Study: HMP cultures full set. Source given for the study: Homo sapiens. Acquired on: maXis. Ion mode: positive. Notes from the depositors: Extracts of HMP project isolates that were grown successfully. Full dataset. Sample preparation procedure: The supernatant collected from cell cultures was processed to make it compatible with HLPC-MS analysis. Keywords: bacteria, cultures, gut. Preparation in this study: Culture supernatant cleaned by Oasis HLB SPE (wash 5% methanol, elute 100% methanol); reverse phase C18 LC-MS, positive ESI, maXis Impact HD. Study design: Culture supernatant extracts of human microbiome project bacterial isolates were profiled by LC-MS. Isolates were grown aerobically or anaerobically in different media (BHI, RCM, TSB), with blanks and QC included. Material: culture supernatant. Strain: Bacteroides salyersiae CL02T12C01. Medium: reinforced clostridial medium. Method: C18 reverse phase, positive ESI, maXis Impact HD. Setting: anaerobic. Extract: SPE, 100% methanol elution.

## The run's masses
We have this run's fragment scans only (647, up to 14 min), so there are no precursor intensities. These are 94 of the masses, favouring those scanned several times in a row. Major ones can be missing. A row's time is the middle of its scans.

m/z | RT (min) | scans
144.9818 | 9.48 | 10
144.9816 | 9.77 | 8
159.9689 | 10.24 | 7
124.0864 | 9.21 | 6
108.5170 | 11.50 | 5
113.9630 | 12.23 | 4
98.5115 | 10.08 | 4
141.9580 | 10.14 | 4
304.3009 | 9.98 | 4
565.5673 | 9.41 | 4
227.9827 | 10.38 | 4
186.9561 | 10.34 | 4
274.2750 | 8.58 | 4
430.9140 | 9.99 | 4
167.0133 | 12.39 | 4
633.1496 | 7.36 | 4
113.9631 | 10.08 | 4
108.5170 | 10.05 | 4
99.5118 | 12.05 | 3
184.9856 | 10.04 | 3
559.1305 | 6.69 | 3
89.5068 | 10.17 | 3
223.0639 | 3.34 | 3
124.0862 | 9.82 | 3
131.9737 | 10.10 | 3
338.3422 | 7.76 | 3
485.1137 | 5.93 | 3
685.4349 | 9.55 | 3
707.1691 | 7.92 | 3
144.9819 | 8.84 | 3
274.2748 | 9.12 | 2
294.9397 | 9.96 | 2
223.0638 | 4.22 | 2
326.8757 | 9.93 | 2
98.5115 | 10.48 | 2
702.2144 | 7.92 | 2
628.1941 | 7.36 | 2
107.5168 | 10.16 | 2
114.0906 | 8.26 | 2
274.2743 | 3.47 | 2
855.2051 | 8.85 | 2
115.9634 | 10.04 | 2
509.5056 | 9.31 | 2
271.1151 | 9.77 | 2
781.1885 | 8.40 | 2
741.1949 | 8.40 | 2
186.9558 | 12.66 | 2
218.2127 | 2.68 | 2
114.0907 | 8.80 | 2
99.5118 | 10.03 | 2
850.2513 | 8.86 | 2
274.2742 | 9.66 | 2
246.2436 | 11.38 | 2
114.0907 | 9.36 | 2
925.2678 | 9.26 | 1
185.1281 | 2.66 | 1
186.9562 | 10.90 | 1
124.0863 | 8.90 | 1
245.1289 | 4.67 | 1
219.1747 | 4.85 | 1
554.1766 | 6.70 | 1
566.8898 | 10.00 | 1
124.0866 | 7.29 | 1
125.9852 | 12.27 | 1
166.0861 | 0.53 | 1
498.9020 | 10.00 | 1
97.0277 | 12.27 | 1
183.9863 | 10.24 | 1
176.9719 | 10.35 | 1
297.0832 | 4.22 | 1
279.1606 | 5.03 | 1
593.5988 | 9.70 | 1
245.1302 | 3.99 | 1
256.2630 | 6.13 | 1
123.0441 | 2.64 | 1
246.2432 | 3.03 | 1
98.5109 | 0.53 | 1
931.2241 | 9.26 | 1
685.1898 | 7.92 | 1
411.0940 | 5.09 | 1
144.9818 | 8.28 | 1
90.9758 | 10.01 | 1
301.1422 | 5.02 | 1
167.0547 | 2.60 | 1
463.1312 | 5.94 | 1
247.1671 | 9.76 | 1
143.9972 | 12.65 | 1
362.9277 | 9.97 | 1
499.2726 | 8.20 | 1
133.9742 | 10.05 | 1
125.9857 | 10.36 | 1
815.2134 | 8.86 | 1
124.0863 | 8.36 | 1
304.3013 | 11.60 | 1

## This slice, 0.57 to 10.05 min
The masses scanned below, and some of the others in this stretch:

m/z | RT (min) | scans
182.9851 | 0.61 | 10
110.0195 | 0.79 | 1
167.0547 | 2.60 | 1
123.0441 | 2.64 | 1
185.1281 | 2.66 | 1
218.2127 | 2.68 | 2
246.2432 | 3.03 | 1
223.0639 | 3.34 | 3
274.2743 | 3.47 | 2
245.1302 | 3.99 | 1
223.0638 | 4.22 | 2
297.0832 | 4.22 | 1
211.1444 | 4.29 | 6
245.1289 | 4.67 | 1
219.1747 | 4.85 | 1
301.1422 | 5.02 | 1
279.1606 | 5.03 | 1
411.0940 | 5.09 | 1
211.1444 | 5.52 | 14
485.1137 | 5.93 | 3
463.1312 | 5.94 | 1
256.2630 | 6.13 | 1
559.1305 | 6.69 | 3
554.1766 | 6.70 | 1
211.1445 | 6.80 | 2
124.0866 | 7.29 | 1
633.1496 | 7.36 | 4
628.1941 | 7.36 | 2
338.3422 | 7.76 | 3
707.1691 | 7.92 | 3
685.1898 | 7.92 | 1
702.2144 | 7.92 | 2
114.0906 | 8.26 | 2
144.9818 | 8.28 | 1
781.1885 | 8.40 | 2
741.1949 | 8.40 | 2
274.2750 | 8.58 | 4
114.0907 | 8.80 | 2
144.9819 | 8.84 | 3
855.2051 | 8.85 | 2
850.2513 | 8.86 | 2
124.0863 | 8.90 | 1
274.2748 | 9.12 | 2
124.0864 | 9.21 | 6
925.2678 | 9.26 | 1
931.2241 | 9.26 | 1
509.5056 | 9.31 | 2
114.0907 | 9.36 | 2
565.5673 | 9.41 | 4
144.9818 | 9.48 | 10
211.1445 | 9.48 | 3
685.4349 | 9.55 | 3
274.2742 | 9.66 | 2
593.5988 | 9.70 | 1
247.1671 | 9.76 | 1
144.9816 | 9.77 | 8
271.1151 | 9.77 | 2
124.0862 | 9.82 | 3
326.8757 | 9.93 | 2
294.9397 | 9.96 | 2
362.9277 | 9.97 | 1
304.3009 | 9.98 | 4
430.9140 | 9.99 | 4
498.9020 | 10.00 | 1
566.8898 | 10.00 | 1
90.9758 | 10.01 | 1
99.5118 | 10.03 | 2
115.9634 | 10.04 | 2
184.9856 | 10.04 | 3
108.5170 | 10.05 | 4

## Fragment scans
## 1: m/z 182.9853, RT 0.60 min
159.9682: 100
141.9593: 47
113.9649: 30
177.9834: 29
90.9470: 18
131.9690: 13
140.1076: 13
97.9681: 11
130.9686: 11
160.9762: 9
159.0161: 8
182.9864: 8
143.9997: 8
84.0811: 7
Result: Likely inorganic or metal-containing ion. A better scan would help confirm this. Estimated probability 0.78.

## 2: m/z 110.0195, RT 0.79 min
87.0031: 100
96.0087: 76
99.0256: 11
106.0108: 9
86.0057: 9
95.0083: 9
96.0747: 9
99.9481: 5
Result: Likely inorganic or metal-containing ion. A better scan would help confirm this. Estimated probability 0.90.

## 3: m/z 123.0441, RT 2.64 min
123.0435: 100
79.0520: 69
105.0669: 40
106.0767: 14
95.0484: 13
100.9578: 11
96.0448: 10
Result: Losses from the precursor: CO to 95.0484. No confident formula. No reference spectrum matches.

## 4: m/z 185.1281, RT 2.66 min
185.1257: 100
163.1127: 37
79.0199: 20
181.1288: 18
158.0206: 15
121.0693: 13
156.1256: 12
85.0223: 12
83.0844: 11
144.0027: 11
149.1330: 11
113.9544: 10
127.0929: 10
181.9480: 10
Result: No confident formula. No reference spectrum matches.

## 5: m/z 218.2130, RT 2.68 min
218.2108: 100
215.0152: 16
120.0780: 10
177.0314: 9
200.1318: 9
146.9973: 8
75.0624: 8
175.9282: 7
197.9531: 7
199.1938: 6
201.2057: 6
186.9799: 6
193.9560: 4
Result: Best ion formula, uncertain: C12H28NO2+. A better scan would help confirm this.

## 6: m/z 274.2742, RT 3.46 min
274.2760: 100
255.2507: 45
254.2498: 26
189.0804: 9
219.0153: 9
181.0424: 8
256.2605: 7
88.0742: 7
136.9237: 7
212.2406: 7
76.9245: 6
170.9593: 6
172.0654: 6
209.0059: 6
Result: No confident formula. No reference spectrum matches.

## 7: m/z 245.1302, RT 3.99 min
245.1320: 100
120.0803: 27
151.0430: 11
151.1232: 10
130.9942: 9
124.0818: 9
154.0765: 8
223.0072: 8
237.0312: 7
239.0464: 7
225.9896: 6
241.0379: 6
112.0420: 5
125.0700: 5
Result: No confident formula. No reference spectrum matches.

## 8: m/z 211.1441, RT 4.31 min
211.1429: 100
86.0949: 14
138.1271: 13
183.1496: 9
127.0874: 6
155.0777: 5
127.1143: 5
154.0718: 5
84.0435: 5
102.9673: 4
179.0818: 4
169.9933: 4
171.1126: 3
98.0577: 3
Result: Composition C11H19N2O2+; not identified further. Estimated probability 0.99. Class: Carboxylic acids and derivatives.
Fragment ions:
- 84.0435 = C4H6NO+
- 86.0949 = C5H12N+
- 127.0874 = C6H11N2O+
- 138.1271 = C9H16N+
- 171.1126 = C8H15N2O2+
- 183.1496 = C10H19N2O+
- 211.1429 = precursor
Possible structures for C11H18N2O2 [M+H]+ (probability):
- 17% Cyclo(proline-leucine), CC(C)CC1NC(=O)C2CCCN2C1=O
- 6% CCCCC1NC(=O)C2CCCN2C1=O
- 77% none of these

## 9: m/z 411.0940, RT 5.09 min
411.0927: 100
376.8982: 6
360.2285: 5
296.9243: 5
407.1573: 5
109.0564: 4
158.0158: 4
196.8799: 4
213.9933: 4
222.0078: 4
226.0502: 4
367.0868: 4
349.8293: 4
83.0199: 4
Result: Best ion formula, uncertain: C20H15F3N2NaO3+. Another ion of the same compound would help confirm this.

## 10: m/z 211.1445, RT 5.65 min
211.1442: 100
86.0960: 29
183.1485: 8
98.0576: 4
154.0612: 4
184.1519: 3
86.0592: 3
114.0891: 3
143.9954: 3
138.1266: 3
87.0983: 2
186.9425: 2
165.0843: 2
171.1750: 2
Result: Composition C11H19N2O2+; not identified further. Estimated probability 0.99. Class: Carboxylic acids and derivatives.
Fragment ions:
- 86.0592 = C4H8NO+
- 86.0960 = C5H12N+
- 138.1266 = C9H16N+
- 183.1485 = C10H19N2O+
- 211.1442 = precursor
Possible structures for C11H18N2O2 [M+H]+ (probability):
- 9% Cyclo(proline-leucine), CC(C)CC1NC(=O)C2CCCN2C1=O
- 6% CCCCC1NC(=O)C2CCCN2C1=O
- 85% none of these

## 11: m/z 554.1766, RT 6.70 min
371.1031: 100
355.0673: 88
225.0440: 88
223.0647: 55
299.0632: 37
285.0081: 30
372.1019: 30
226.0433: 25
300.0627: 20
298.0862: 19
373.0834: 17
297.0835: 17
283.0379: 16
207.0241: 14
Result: Likely siloxane background ion. Estimated probability 0.95.

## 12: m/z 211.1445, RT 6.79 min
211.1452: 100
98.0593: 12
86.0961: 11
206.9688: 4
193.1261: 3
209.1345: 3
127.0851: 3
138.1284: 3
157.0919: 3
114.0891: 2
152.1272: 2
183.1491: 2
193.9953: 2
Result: Composition C11H19N2O2+; not identified further. Estimated probability 0.98.
Fragment ions:
- 86.0961 = C5H12N+
- 98.0593 = C5H8NO+
- 127.0851 = C6H11N2O+
- 138.1284 = C9H16N+
- 183.1491 = C10H19N2O+
- 211.1452 = precursor
Possible structures for C11H18N2O2 [M+H]+ (probability):
- 13% Cyclo(proline-leucine), CC(C)CC1NC(=O)C2CCCN2C1=O
- 12% CCCCC1NC(=O)C2CCCN2C1=O
- 75% none of these

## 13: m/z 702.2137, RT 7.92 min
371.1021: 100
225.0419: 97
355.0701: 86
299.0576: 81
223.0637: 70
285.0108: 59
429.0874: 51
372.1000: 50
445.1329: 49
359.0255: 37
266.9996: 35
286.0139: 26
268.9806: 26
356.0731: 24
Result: Likely siloxane background ion. A better scan would help confirm this. Estimated probability 0.93.

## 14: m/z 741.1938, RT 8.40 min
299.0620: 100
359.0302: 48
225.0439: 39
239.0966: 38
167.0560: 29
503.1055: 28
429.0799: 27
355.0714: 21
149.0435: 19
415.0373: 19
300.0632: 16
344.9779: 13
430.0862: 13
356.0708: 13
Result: Likely siloxane background ion. Estimated probability 0.95.

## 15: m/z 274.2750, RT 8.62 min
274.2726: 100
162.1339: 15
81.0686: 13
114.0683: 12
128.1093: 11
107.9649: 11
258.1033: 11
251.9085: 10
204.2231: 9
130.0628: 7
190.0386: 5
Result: Composition C16H36NO2+; not identified further. A better scan would help confirm this.

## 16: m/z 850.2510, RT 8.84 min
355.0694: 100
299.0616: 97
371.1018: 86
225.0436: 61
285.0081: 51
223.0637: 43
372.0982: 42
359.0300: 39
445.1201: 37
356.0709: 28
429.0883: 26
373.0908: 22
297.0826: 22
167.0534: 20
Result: Likely siloxane background ion. Estimated probability 0.95.

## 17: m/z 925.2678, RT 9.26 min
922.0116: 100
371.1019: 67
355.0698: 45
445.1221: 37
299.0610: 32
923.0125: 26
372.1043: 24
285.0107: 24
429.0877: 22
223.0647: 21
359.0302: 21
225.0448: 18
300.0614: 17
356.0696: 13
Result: Likely siloxane background ion. A better scan would help confirm this. Estimated probability 0.93.

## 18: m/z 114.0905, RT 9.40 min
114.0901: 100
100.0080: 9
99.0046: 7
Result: Composition C6H12NO+; not identified further. A better scan would help confirm this.

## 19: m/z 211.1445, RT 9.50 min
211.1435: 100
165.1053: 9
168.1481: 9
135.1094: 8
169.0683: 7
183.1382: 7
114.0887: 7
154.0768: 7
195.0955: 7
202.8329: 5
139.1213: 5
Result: Best ion formula, uncertain: C11H19N2O2+. A better scan would help confirm this.

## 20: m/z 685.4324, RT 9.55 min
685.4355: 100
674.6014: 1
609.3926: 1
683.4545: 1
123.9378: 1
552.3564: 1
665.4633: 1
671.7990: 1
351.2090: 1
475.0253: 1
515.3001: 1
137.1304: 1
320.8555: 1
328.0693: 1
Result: Composition C42H63NaO4P+; not identified further. Another ion of the same compound would help confirm this.

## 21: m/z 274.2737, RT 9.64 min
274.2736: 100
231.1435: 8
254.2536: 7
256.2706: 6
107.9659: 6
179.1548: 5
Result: Best ion formula, uncertain: C16H36NO2+.

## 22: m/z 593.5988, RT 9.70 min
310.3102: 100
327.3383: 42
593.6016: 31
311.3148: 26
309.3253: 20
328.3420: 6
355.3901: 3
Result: [M+H]+ of C38H76N2O2; probably CCCCCCCCCCCCCCCCCC(=O)NCCNC(=O)CCCCCCCCCCCCCCCCC or a near isomer. Estimated probability 0.74.
Fragment ions:
- 309.3253 = C20H41N2+
- 310.3102 = C20H40NO+
- 327.3383 = C20H43N2O+
- 593.6016 = precursor

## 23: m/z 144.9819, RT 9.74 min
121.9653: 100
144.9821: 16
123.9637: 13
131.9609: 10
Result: Likely inorganic or metal-containing ion. Estimated probability 0.80.

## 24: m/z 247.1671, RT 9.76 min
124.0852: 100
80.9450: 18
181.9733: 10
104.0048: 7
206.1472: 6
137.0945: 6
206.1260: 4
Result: Best ion formula, uncertain: C12H19N6+. A better scan would help confirm this. Some main peaks are unassigned, so the spectrum may be mixed.

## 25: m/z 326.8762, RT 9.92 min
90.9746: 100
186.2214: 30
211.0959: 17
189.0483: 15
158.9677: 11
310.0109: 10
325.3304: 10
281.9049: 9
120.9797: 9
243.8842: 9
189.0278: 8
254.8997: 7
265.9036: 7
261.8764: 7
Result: Probably not a sample metabolite as such: salt cluster ion, C2H6O6Cl2Na4K+. A better scan would help confirm this. Estimated probability 0.95.

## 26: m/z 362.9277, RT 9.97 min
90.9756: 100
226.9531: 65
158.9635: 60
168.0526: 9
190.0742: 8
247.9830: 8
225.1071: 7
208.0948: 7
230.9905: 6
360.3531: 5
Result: Likely salt cluster ion. Estimated probability 0.80.

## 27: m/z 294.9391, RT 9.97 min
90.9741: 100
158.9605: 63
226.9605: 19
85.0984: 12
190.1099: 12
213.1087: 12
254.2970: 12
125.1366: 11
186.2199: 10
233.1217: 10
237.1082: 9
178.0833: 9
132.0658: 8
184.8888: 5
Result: Best ion formula, uncertain: C6H8NaO6S3+. Another ion of the same compound would help confirm this. Some main peaks are unassigned, so the spectrum may be mixed.

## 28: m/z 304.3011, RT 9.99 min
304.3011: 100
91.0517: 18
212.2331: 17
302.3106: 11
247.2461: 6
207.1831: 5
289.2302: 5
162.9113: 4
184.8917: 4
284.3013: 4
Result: Best ion formula, uncertain: C21H38N+.

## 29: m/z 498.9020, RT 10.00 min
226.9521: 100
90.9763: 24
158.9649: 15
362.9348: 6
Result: Likely salt cluster ion. Estimated probability 0.80.

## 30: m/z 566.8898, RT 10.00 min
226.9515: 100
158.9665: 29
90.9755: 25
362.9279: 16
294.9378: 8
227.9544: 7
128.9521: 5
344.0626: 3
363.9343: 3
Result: Likely salt cluster ion. Estimated probability 0.80.

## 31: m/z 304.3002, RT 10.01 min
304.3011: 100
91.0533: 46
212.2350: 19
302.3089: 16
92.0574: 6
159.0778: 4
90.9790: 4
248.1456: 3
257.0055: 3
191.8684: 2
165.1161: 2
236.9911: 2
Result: Composition C21H38N+; not identified further. Estimated probability 1.00. Class: Benzene and substituted derivatives.
Fragment ions:
- 91.0533 = C7H7+
- 212.2350 = C14H30N+
- 304.3011 = precursor

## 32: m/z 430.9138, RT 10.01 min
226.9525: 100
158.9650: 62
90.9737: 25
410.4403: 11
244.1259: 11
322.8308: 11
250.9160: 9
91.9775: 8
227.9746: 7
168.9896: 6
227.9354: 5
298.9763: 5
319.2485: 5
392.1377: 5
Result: Likely salt cluster ion. Estimated probability 0.80.

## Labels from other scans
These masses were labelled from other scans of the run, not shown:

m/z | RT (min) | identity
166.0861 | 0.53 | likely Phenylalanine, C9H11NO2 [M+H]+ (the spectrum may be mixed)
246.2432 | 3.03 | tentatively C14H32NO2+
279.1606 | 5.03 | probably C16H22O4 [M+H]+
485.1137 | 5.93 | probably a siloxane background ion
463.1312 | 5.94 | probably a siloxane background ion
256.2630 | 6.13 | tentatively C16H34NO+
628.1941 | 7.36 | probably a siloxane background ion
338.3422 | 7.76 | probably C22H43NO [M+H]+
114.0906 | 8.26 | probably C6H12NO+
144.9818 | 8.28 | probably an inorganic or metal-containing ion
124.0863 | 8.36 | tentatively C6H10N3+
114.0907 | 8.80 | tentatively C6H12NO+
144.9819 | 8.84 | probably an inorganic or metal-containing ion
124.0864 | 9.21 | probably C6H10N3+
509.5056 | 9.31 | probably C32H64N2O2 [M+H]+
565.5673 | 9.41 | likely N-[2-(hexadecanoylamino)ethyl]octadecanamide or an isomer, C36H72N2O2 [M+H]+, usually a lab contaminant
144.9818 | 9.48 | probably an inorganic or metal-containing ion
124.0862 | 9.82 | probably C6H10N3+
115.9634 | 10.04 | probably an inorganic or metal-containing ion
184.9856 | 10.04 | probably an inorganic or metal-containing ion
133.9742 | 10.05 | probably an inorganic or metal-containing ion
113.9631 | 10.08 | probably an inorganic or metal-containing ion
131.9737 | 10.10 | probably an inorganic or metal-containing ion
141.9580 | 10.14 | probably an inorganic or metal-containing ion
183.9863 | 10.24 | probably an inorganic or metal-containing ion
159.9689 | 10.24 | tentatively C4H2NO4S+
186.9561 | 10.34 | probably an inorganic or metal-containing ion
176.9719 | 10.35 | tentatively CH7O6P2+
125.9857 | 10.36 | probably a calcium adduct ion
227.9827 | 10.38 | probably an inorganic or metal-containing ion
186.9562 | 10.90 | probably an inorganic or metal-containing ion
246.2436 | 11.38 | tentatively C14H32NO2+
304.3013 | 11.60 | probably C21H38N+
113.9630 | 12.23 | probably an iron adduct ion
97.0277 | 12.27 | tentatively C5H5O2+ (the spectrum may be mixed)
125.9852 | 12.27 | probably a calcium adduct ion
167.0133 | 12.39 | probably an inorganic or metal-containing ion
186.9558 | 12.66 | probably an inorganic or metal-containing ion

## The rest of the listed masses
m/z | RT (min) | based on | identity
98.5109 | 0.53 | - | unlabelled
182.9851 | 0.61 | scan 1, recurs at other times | probably an inorganic or metal-containing ion (perhaps background, or a peak's tail)
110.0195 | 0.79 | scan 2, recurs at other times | probably an inorganic or metal-containing ion (perhaps background, or a peak's tail)
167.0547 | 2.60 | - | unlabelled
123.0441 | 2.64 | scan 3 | unlabelled
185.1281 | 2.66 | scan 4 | unlabelled
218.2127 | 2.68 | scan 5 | tentatively C12H28NO2+
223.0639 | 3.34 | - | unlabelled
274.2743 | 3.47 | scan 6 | unlabelled
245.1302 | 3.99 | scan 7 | unlabelled
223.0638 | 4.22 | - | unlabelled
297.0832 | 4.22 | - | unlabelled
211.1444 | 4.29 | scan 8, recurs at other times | C11H19N2O2+ (perhaps background, or a peak's tail)
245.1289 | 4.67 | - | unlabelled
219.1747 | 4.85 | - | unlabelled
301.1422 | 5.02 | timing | probably [M+Na]+ of the molecule that gives 279.1606 (C16H22O4)
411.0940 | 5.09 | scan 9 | tentatively C20H15F3N2NaO3+
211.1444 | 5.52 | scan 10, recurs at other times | C11H19N2O2+ (perhaps background, or a peak's tail)
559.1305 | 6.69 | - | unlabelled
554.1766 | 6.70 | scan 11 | probably a siloxane background ion
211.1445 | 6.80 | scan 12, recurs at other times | C11H19N2O2+ (perhaps background, or a peak's tail)
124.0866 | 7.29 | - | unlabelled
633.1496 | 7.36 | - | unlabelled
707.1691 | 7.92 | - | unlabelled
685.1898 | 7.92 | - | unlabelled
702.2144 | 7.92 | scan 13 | probably a siloxane background ion
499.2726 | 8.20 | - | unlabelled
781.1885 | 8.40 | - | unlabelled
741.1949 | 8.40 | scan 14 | probably a siloxane background ion
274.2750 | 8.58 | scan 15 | probably C16H36NO2+
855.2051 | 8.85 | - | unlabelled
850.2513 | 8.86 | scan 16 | probably a siloxane background ion
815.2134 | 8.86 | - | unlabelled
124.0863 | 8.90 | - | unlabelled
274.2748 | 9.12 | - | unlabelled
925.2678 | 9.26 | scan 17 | probably a siloxane background ion
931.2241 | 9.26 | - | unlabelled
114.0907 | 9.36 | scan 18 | probably C6H12NO+
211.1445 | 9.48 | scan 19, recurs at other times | tentatively C11H19N2O2+ (perhaps background, or a peak's tail)
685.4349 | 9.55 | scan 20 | probably C42H63NaO4P+
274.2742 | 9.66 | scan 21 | tentatively C16H36NO2+
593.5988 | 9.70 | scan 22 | likely CCCCCCCCCCCCCCCCCC(=O)NCCNC(=O)CCCCCCCCCCCCCCCCC or an isomer, C38H76N2O2 [M+H]+, usually a lab contaminant
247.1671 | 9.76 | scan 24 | tentatively C12H19N6+ (the spectrum may be mixed)
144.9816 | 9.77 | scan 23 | probably an inorganic or metal-containing ion
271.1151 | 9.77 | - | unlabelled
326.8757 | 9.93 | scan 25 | probably a salt cluster ion
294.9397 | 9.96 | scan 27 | tentatively C6H8NaO6S3+ (the spectrum may be mixed)
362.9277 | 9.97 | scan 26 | probably a salt cluster ion
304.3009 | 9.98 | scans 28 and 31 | tentatively C21H38N+
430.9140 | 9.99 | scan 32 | probably a salt cluster ion
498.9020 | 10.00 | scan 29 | probably a salt cluster ion
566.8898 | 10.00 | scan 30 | probably a salt cluster ion
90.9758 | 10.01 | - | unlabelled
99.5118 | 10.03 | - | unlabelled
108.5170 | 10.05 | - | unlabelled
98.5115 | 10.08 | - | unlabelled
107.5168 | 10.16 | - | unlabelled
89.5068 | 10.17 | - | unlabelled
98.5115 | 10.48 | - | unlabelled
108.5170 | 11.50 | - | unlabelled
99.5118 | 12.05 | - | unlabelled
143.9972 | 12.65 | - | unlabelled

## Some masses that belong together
- At 5.03 min, 2 masses probably come from one molecule, C16H22O4: 279.1606 [M+H]+ and 301.1422 [M+Na]+.